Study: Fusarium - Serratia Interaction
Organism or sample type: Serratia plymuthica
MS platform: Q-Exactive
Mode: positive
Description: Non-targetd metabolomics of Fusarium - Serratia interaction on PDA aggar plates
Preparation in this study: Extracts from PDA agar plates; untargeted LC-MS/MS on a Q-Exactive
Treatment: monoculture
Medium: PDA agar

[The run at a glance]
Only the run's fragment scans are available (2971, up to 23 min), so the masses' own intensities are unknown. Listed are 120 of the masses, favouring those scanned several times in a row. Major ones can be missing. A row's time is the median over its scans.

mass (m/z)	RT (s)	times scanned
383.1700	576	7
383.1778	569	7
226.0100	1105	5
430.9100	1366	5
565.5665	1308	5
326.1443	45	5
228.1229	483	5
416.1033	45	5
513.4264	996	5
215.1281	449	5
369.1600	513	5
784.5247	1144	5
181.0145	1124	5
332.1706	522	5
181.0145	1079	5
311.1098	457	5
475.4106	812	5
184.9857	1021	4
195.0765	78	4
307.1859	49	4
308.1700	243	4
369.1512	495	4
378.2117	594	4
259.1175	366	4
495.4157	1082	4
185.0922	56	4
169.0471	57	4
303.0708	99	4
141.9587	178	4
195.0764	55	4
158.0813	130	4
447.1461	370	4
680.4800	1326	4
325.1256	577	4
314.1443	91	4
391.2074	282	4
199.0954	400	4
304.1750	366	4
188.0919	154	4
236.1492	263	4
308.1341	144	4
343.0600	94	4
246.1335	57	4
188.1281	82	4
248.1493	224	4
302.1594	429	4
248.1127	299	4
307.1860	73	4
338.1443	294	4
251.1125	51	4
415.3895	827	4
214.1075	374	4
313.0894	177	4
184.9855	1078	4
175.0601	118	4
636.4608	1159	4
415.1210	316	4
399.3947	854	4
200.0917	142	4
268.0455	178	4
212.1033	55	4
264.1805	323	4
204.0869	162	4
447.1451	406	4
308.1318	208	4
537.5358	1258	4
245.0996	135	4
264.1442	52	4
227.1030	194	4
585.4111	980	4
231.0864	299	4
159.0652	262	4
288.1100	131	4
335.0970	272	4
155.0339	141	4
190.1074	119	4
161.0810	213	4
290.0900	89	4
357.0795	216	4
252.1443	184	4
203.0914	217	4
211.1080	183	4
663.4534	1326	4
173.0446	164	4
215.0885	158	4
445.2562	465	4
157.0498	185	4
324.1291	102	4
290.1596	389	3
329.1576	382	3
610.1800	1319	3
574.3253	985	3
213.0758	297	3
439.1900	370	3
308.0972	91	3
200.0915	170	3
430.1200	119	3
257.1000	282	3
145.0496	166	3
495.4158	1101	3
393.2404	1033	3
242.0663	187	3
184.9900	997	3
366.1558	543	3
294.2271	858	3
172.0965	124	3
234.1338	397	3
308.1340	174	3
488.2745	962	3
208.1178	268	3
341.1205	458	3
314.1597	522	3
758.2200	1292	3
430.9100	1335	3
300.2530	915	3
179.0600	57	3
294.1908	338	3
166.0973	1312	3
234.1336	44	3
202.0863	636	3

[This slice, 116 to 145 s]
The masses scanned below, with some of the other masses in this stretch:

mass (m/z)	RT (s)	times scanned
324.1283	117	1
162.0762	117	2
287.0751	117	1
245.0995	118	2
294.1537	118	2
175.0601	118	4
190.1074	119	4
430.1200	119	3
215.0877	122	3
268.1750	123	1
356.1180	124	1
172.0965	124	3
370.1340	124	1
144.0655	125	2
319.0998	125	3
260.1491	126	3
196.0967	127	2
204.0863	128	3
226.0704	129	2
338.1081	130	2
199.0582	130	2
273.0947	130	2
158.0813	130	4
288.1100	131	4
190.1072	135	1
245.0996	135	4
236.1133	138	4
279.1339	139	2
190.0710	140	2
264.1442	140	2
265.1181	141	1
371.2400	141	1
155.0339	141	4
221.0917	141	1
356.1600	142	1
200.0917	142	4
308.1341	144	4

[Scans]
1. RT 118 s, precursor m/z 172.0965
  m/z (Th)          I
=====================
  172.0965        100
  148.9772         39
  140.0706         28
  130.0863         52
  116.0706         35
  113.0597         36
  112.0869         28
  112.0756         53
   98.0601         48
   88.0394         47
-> Ion formula C8H14NO3+; adduct and structure open. Confidence 1.00.
Peak formulas, by exact mass:
172.0965 C8H14NO3+ precursor
140.0706 C7H10NO2+ loss of CH4O
130.0863 C6H12NO2+ loss of C2H2O
116.0706 C5H10NO2+ loss of C3H4O
113.0597 C6H9O2+ loss of C2H5NO
112.0756 C6H10NO+ loss of C2H4O2
98.0601 C5H8NO+ loss of C3H6O2
88.0394 C3H6NO2+ loss of C5H8O

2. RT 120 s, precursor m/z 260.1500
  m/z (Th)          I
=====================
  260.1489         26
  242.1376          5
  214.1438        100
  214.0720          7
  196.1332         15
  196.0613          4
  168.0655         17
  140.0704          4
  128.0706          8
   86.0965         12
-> Likely formula C12H21NO5 ([M+H]+, ion C12H22NO5+). Confidence 0.97. Class: Carboxylic acids and derivatives.
Peak formulas, by exact mass:
260.1489 C12H22NO5+ precursor
242.1376 C12H20NO4+ loss of H2O
214.1438 C11H20NO3+ loss of CH2O2
196.1332 C11H18NO2+ loss of CH2O2 + H2O
128.0706 C6H10NO2+
86.0965 C5H12N+

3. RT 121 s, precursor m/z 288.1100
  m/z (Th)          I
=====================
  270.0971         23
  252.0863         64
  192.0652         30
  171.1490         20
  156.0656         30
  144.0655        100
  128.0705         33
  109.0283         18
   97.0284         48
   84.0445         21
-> Ion formula C12H18NO7+; adduct and structure open. Confidence 1.00.
Peak formulas, by exact mass:
270.0971 C12H16NO6+ loss of H2O
252.0863 C12H14NO5+ loss of 2 H2O
192.0652 C10H10NO3+
156.0656 C7H10NO3+
144.0655 C6H10NO3+
128.0705 C6H10NO2+
109.0283 C6H5O2+
97.0284 C5H5O2+
84.0445 C4H6NO+

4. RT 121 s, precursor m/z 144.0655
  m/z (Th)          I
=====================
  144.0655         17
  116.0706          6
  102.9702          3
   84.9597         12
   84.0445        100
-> Ion formula C6H10NO3+; adduct and structure open. Confidence 1.00. Class: Carboxylic acids and derivatives.
Peak formulas, by exact mass:
144.0655 C6H10NO3+ precursor
116.0706 C5H10NO2+ loss of CO
84.0445 C4H6NO+ loss of C2H4O2
Structure candidates, most likely first:
Methyl L-pyroglutamate, COC(=O)C1CCC(O)=N1 as [M+H]+ (0.19)
Glutamic acid gamma methyl ester, COC(=O)CCC(N)C(=O)O as [M+H-H2O]+ (0.05)
methyl glutamate, COC(=O)C(N)CCC(=O)O as [M+H-H2O]+ (0.04)
something else (0.72)

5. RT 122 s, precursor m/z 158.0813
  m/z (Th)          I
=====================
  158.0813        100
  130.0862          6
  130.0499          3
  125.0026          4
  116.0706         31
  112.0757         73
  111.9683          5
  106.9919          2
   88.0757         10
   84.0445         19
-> Ion formula C7H12NO3+; adduct and structure open. Confidence 1.00.
Peak formulas, by exact mass:
158.0813 C7H12NO3+ precursor
130.0862 C6H12NO2+ loss of CO
116.0706 C5H10NO2+ loss of C2H2O
112.0757 C6H10NO+ loss of CH2O2
88.0757 C4H10NO+ loss of C3H2O2
84.0445 C4H6NO+ loss of C3H6O2

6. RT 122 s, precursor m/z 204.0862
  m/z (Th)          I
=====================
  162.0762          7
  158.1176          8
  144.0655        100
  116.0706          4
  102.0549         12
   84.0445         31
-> Ion formula C8H14NO5+; adduct and structure open. Confidence 1.00.
Peak formulas, by exact mass:
162.0762 C6H12NO4+ loss of C2H2O
144.0655 C6H10NO3+ loss of C2H4O2
116.0706 C5H10NO2+ loss of C3H4O3
102.0549 C4H8NO2+
84.0445 C4H6NO+

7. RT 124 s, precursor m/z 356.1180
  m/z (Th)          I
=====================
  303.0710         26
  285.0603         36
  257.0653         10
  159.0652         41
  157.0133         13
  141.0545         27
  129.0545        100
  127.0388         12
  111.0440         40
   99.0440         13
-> Likely formula C12H18O11 ([M+NH4]+, ion C12H22NO11+). Confidence 0.99.
Peak formulas, by exact mass:
303.0710 C12H15O9+ loss of 2 H2O + NH3
285.0603 C12H13O8+
257.0653 C11H13O7+
159.0652 C7H11O4+
157.0133 C6H5O5+
141.0545 C7H9O3+
129.0545 C6H9O3+
127.0388 C6H7O3+
111.0440 C6H7O2+
99.0440 C5H7O2+

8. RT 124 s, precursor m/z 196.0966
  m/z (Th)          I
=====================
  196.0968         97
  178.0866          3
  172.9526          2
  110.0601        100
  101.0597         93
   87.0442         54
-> Ion formula C10H14NO3+; adduct and structure open. Confidence 1.00.
Peak formulas, by exact mass:
196.0968 C10H14NO3+ precursor
110.0601 C6H8NO+ loss of C4H6O2
101.0597 C5H9O2+ loss of C5H5NO
87.0442 C4H7O2+
Structure candidates for C10H13NO3 [M+H]+, most likely first:
4-(2-methyl-6-oxo-1-pyridinyl)butanoic acid, Cc1cccc(=O)n1CCCC(=O)O (0.07)
4-(3-methyl-2-oxo-1-pyridinyl)butanoic acid, Cc1cccn(CCCC(=O)O)c1=O (0.04)
4-(4-methyl-2-oxo-1-pyridinyl)butanoic acid, Cc1ccn(CCCC(=O)O)c(=O)c1 (0.04)
something else (0.85)

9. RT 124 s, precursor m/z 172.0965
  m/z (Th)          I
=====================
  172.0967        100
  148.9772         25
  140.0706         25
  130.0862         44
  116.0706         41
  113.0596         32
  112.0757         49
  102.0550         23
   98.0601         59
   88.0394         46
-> Ion formula C8H14NO3+; adduct and structure open. Confidence 1.00.
Peak formulas, by exact mass:
172.0967 C8H14NO3+ precursor
140.0706 C7H10NO2+ loss of CH4O
130.0862 C6H12NO2+ loss of C2H2O
116.0706 C5H10NO2+ loss of C3H4O
113.0596 C6H9O2+ loss of C2H5NO
112.0757 C6H10NO+ loss of C2H4O2
102.0550 C4H8NO2+ loss of C4H6O
98.0601 C5H8NO+ loss of C3H6O2
88.0394 C3H6NO2+ loss of C5H8O

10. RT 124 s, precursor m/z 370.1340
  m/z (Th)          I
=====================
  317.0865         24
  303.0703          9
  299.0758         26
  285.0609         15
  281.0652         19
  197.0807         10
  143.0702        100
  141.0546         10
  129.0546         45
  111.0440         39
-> Likely formula C13H20O11 ([M+NH4]+, ion C13H24NO11+). Confidence 0.98.
Peak formulas, by exact mass:
317.0865 C13H17O9+ loss of 2 H2O + NH3
303.0703 C12H15O9+
299.0758 C13H15O8+
285.0609 C12H13O8+
281.0652 C13H13O7+
197.0807 C10H13O4+
143.0702 C7H11O3+
141.0546 C7H9O3+
129.0546 C6H9O3+
111.0440 C6H7O2+

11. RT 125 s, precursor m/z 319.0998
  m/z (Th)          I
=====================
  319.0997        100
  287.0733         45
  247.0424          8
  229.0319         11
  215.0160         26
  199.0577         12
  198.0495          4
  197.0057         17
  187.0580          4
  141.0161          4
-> Likely formula C11H20O9 ([M+Na]+, ion C11H20NaO9+). Confidence 0.91.
Peak formulas, by exact mass:
319.0997 C11H20NaO9+ precursor
287.0733 C10H16NaO8+ loss of CH4O
247.0424 C7H12NaO8+ loss of C4H8O
229.0319 C7H10NaO7+ loss of C4H10O2
215.0160 C6H8NaO7+
199.0577 C7H12NaO5+
187.0580 C6H12NaO5+
141.0161 C4H6NaO4+

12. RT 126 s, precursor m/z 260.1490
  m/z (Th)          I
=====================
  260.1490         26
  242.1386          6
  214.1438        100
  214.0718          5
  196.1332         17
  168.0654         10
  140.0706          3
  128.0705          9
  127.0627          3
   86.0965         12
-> Likely formula C12H21NO5 ([M+H]+, ion C12H22NO5+). Confidence 0.98. Class: Carboxylic acids and derivatives.
Peak formulas, by exact mass:
260.1490 C12H22NO5+ precursor
242.1386 C12H20NO4+ loss of H2O
214.1438 C11H20NO3+ loss of CH2O2
196.1332 C11H18NO2+ loss of CH2O2 + H2O
128.0705 C6H10NO2+
86.0965 C5H12N+

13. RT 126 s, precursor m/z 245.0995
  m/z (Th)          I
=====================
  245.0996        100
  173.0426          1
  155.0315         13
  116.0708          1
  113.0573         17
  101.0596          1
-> Likely formula C9H18O6 ([M+Na]+, ion C9H18NaO6+). Confidence 0.99.
Peak formulas, by exact mass:
245.0996 C9H18NaO6+ precursor
173.0426 C5H10NaO5+ loss of C4H8O
155.0315 C5H8NaO4+ loss of C4H10O2
113.0573 C4H10NaO2+
101.0596 C5H9O2+

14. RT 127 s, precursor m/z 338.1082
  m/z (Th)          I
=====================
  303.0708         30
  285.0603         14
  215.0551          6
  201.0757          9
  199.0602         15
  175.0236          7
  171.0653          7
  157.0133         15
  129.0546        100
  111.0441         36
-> Likely formula C12H16O10 ([M+NH4]+, ion C12H20NO10+). Confidence 0.99.
Peak formulas, by exact mass:
303.0708 C12H15O9+ loss of H2O + NH3
285.0603 C12H13O8+ loss of 2 H2O + NH3
215.0551 C9H11O6+
201.0757 C9H13O5+
199.0602 C9H11O5+
175.0236 C6H7O6+
171.0653 C8H11O4+
157.0133 C6H5O5+
129.0546 C6H9O3+
111.0441 C6H7O2+

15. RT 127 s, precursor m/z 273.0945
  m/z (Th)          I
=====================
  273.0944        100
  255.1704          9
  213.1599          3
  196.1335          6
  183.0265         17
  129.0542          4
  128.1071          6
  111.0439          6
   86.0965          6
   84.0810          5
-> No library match. No confident formula. Small ions: 86.0965 C5H12N+, 84.0810 C5H10N+. Commonly read as 86.0965 (leucine or isoleucine immonium), 84.0810 (lysine or pipecolate immonium), though other structures fit.

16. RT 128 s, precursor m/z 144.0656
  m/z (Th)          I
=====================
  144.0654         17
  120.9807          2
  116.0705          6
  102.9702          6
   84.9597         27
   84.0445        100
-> Ion formula C6H10NO3+; adduct and structure open. Confidence 1.00. Class: Carboxylic acids and derivatives.
Peak formulas, by exact mass:
144.0654 C6H10NO3+ precursor
116.0705 C5H10NO2+ loss of CO
84.0445 C4H6NO+ loss of C2H4O2
Structure candidates, most likely first:
Methyl L-pyroglutamate, COC(=O)C1CCC(O)=N1 as [M+H]+ (0.19)
Glutamic acid gamma methyl ester, COC(=O)CCC(N)C(=O)O as [M+H-H2O]+ (0.05)
methyl glutamate, COC(=O)C(N)CCC(=O)O as [M+H-H2O]+ (0.04)
something else (0.72)

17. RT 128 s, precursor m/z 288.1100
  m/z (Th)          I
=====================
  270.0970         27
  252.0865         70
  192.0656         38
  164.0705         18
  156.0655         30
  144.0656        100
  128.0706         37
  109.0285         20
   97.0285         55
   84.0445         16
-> Ion formula C12H18NO7+; adduct and structure open. Confidence 1.00.
Peak formulas, by exact mass:
270.0970 C12H16NO6+ loss of H2O
252.0865 C12H14NO5+ loss of 2 H2O
192.0656 C10H10NO3+
164.0705 C9H10NO2+
156.0655 C7H10NO3+
144.0656 C6H10NO3+
128.0706 C6H10NO2+
109.0285 C6H5O2+
97.0285 C5H5O2+
84.0445 C4H6NO+

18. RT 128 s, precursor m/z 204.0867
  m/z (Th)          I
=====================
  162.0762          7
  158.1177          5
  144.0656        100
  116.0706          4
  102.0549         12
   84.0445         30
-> Ion formula C8H14NO5+; adduct and structure open. Confidence 1.00.
Peak formulas, by exact mass:
162.0762 C6H12NO4+ loss of C2H2O
144.0656 C6H10NO3+ loss of C2H4O2
116.0706 C5H10NO2+ loss of C3H4O3
102.0549 C4H8NO2+
84.0445 C4H6NO+

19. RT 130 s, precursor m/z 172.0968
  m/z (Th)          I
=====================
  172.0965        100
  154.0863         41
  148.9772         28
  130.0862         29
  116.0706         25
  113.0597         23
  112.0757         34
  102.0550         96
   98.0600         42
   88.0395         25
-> Ion formula C8H14NO3+; adduct and structure open. Confidence 1.00.
Peak formulas, by exact mass:
172.0965 C8H14NO3+ precursor
154.0863 C8H12NO2+ loss of H2O
130.0862 C6H12NO2+ loss of C2H2O
116.0706 C5H10NO2+ loss of C3H4O
113.0597 C6H9O2+ loss of C2H5NO
112.0757 C6H10NO+ loss of C2H4O2
102.0550 C4H8NO2+ loss of C4H6O
98.0600 C5H8NO+ loss of C3H6O2
88.0395 C3H6NO2+ loss of C5H8O

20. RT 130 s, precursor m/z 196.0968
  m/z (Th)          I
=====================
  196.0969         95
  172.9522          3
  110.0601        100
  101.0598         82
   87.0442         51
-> Likely formula C10H13NO3 ([M+H]+, ion C10H14NO3+). Confidence 0.92.
Peak formulas, by exact mass:
196.0969 C10H14NO3+ precursor
110.0601 C6H8NO+ loss of C4H6O2
101.0598 C5H9O2+ loss of C5H5NO
87.0442 C4H7O2+

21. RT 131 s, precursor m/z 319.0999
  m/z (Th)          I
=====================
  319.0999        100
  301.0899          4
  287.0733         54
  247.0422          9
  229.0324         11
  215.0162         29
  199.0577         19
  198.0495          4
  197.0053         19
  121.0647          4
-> Likely formula C11H20O9 ([M+Na]+, ion C11H20NaO9+). Confidence 0.92.
Peak formulas, by exact mass:
319.0999 C11H20NaO9+ precursor
301.0899 C11H18NaO8+ loss of H2O
287.0733 C10H16NaO8+ loss of CH4O
247.0422 C7H12NaO8+ loss of C4H8O
229.0324 C7H10NaO7+ loss of C4H10O2
215.0162 C6H8NaO7+
199.0577 C7H12NaO5+
121.0647 C8H9O+

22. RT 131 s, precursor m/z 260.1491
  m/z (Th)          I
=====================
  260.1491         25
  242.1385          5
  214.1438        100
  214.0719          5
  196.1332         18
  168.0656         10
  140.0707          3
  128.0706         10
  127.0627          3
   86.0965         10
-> Likely formula C12H21NO5 ([M+H]+, ion C12H22NO5+). Confidence 0.98. Class: Carboxylic acids and derivatives.
Peak formulas, by exact mass:
260.1491 C12H22NO5+ precursor
242.1385 C12H20NO4+ loss of H2O
214.1438 C11H20NO3+ loss of CH2O2
196.1332 C11H18NO2+ loss of CH2O2 + H2O
128.0706 C6H10NO2+
86.0965 C5H12N+

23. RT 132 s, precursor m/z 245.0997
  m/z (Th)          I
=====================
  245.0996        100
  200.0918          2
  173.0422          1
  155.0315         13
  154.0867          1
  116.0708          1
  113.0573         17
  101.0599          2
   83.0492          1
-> Likely formula C9H18O6 ([M+Na]+, ion C9H18NaO6+). Confidence 0.99.
Peak formulas, by exact mass:
245.0996 C9H18NaO6+ precursor
173.0422 C5H10NaO5+ loss of C4H8O
155.0315 C5H8NaO4+ loss of C4H10O2
113.0573 C4H10NaO2+
101.0599 C5H9O2+
83.0492 C5H7O+

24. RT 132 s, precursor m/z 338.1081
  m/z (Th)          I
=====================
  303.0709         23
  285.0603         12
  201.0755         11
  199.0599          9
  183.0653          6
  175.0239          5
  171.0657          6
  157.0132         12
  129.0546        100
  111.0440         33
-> Ion formula C12H20NO10+; adduct and structure open. Confidence 1.00.
Peak formulas, by exact mass:
303.0709 C12H15O9+ loss of H2O + NH3
285.0603 C12H13O8+ loss of 2 H2O + NH3
201.0755 C9H13O5+
199.0599 C9H11O5+
183.0653 C9H11O4+
175.0239 C6H7O6+
171.0657 C8H11O4+
157.0132 C6H5O5+
129.0546 C6H9O3+
111.0440 C6H7O2+

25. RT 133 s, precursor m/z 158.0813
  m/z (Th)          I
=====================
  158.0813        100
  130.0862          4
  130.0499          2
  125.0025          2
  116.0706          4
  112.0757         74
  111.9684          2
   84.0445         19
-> Ion formula C7H12NO3+; adduct and structure open. Confidence 1.00. Class: Carboxylic acids and derivatives.
Peak formulas, by exact mass:
158.0813 C7H12NO3+ precursor
130.0862 C6H12NO2+ loss of CO
116.0706 C5H10NO2+ loss of C2H2O
112.0757 C6H10NO+ loss of CH2O2
84.0445 C4H6NO+ loss of C3H6O2

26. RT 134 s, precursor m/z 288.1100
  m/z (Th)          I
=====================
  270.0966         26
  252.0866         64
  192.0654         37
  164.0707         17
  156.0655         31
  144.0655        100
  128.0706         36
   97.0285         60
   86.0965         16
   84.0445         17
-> Ion formula C12H18NO7+; adduct and structure open. Confidence 1.00.
Peak formulas, by exact mass:
270.0966 C12H16NO6+ loss of H2O
252.0866 C12H14NO5+ loss of 2 H2O
192.0654 C10H10NO3+
164.0707 C9H10NO2+
156.0655 C7H10NO3+
144.0655 C6H10NO3+
128.0706 C6H10NO2+
97.0285 C5H5O2+
86.0965 C5H12N+
84.0445 C4H6NO+

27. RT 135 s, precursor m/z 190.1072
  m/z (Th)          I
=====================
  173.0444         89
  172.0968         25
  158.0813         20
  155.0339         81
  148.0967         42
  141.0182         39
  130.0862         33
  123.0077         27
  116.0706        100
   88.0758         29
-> Ion formula C8H16NO4+; adduct and structure open. Confidence 1.00.
Peak formulas, by exact mass:
172.0968 C8H14NO3+ loss of H2O
158.0813 C7H12NO3+ loss of CH4O
148.0967 C6H14NO3+ loss of C2H2O
130.0862 C6H12NO2+ loss of C2H4O2
116.0706 C5H10NO2+ loss of C3H6O2
88.0758 C4H10NO+

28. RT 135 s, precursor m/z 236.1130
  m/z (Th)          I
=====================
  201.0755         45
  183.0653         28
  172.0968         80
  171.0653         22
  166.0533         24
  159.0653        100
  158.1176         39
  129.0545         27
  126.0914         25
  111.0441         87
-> Ion formula C9H18NO6+; adduct and structure open. Confidence 0.94.
Peak formulas, by exact mass:
201.0755 C9H13O5+ loss of H2O + NH3
183.0653 C9H11O4+ loss of 2 H2O + NH3
172.0968 C8H14NO3+ loss of CH2O2 + H2O
171.0653 C8H11O4+
159.0653 C7H11O4+ loss of C2H7NO2
158.1176 C8H16NO2+ loss of CH2O4
129.0545 C6H9O3+
111.0441 C6H7O2+

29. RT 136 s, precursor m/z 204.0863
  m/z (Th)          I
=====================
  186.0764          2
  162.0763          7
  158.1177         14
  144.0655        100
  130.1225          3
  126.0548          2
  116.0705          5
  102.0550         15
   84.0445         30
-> Ion formula C8H14NO5+; adduct and structure open. Confidence 1.00.
Peak formulas, by exact mass:
162.0763 C6H12NO4+ loss of C2H2O
144.0655 C6H10NO3+ loss of C2H4O2
116.0705 C5H10NO2+ loss of C3H4O3
102.0550 C4H8NO2+
84.0445 C4H6NO+

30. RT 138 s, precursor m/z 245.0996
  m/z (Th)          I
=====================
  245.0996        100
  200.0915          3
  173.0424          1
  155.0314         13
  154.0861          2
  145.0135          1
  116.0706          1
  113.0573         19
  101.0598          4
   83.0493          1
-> Likely formula C9H18O6 ([M+Na]+, ion C9H18NaO6+). Confidence 0.99.
Peak formulas, by exact mass:
245.0996 C9H18NaO6+ precursor
155.0314 C5H8NaO4+ loss of C4H10O2
113.0573 C4H10NaO2+
101.0598 C5H9O2+
83.0493 C5H7O+

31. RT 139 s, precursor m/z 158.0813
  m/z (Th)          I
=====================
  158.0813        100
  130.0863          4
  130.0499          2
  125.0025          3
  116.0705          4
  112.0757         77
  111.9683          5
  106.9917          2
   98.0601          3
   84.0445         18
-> Ion formula C7H12NO3+; adduct and structure open. Confidence 1.00. Class: Carboxylic acids and derivatives.
Peak formulas, by exact mass:
158.0813 C7H12NO3+ precursor
130.0863 C6H12NO2+ loss of CO
116.0705 C5H10NO2+ loss of C2H2O
112.0757 C6H10NO+ loss of CH2O2
98.0601 C5H8NO+ loss of C2H4O2
84.0445 C4H6NO+ loss of C3H6O2
Structure candidates, most likely first:
2-(ethylamino)pentanedioic acid, CCNC(CCC(=O)O)C(=O)O as [M+H-H2O]+ (0.10)
1-ethyl-5-oxopyrrolidine-2-carboxylic acid, CCN1C(=O)CCC1C(=O)O as [M+H]+ (0.06)
something else (0.84)

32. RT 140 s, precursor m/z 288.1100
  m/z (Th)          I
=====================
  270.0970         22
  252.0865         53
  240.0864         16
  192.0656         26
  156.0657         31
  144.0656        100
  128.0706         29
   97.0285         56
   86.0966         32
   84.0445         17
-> Ion formula C12H18NO7+; adduct and structure open. Confidence 1.00.
Peak formulas, by exact mass:
270.0970 C12H16NO6+ loss of H2O
252.0865 C12H14NO5+ loss of 2 H2O
240.0864 C11H14NO5+ loss of CH4O2
192.0656 C10H10NO3+
156.0657 C7H10NO3+
144.0656 C6H10NO3+
128.0706 C6H10NO2+
97.0285 C5H5O2+
86.0966 C5H12N+
84.0445 C4H6NO+

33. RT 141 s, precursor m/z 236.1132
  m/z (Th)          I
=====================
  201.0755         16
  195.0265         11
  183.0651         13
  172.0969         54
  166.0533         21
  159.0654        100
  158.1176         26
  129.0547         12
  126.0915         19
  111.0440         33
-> Ion formula C9H18NO6+; adduct and structure open. Confidence 0.94.
Peak formulas, by exact mass:
201.0755 C9H13O5+ loss of H2O + NH3
183.0651 C9H11O4+ loss of 2 H2O + NH3
172.0969 C8H14NO3+ loss of CH2O2 + H2O
159.0654 C7H11O4+ loss of C2H7NO2
158.1176 C8H16NO2+ loss of CH2O4
129.0547 C6H9O3+
111.0440 C6H7O2+

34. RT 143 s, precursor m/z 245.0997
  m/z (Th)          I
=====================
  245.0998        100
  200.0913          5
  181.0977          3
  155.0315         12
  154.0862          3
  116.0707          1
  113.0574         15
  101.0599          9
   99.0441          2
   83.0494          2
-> Likely formula C9H18O6 ([M+Na]+, ion C9H18NaO6+). Confidence 0.97.
Peak formulas, by exact mass:
245.0998 C9H18NaO6+ precursor
155.0315 C5H8NaO4+ loss of C4H10O2
113.0574 C4H10NaO2+
101.0599 C5H9O2+
99.0441 C5H7O2+
83.0494 C5H7O+

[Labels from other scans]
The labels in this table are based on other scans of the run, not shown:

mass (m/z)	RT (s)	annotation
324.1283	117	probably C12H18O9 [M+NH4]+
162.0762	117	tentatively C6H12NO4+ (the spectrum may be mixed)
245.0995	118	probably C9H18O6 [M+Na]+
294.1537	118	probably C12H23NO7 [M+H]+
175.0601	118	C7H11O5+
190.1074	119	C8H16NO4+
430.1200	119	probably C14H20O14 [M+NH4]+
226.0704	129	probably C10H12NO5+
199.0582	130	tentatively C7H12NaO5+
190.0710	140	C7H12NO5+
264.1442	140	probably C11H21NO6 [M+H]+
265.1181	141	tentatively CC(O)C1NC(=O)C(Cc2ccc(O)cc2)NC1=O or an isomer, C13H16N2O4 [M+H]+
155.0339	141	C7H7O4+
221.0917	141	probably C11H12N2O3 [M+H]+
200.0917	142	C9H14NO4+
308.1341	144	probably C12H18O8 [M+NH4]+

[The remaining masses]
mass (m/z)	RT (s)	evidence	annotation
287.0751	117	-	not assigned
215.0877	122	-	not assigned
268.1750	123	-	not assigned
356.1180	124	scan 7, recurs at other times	probably C12H18O11 [M+NH4]+ (perhaps background, or a peak's tail)
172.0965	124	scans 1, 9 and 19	C8H14NO3+
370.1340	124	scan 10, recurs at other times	probably C13H20O11 [M+NH4]+ (perhaps background, or a peak's tail)
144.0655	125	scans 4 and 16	C6H10NO3+
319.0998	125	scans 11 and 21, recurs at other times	probably C11H20O9 [M+Na]+ (perhaps background, or a peak's tail)
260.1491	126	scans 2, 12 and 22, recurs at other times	probably C12H21NO5 [M+H]+ (perhaps background, or a peak's tail)
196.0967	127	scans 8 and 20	probably C10H13NO3 [M+H]+
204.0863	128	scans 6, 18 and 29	C8H14NO5+
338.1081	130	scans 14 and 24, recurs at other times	probably C12H16O10 [M+NH4]+ (perhaps background, or a peak's tail)
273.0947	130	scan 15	not assigned
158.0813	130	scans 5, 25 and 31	C7H12NO3+
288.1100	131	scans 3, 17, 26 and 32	C12H18NO7+
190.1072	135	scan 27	C8H16NO4+
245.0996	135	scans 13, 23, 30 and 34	probably C9H18O6 [M+Na]+
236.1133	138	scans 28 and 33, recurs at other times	C9H18NO6+ (perhaps background, or a peak's tail)
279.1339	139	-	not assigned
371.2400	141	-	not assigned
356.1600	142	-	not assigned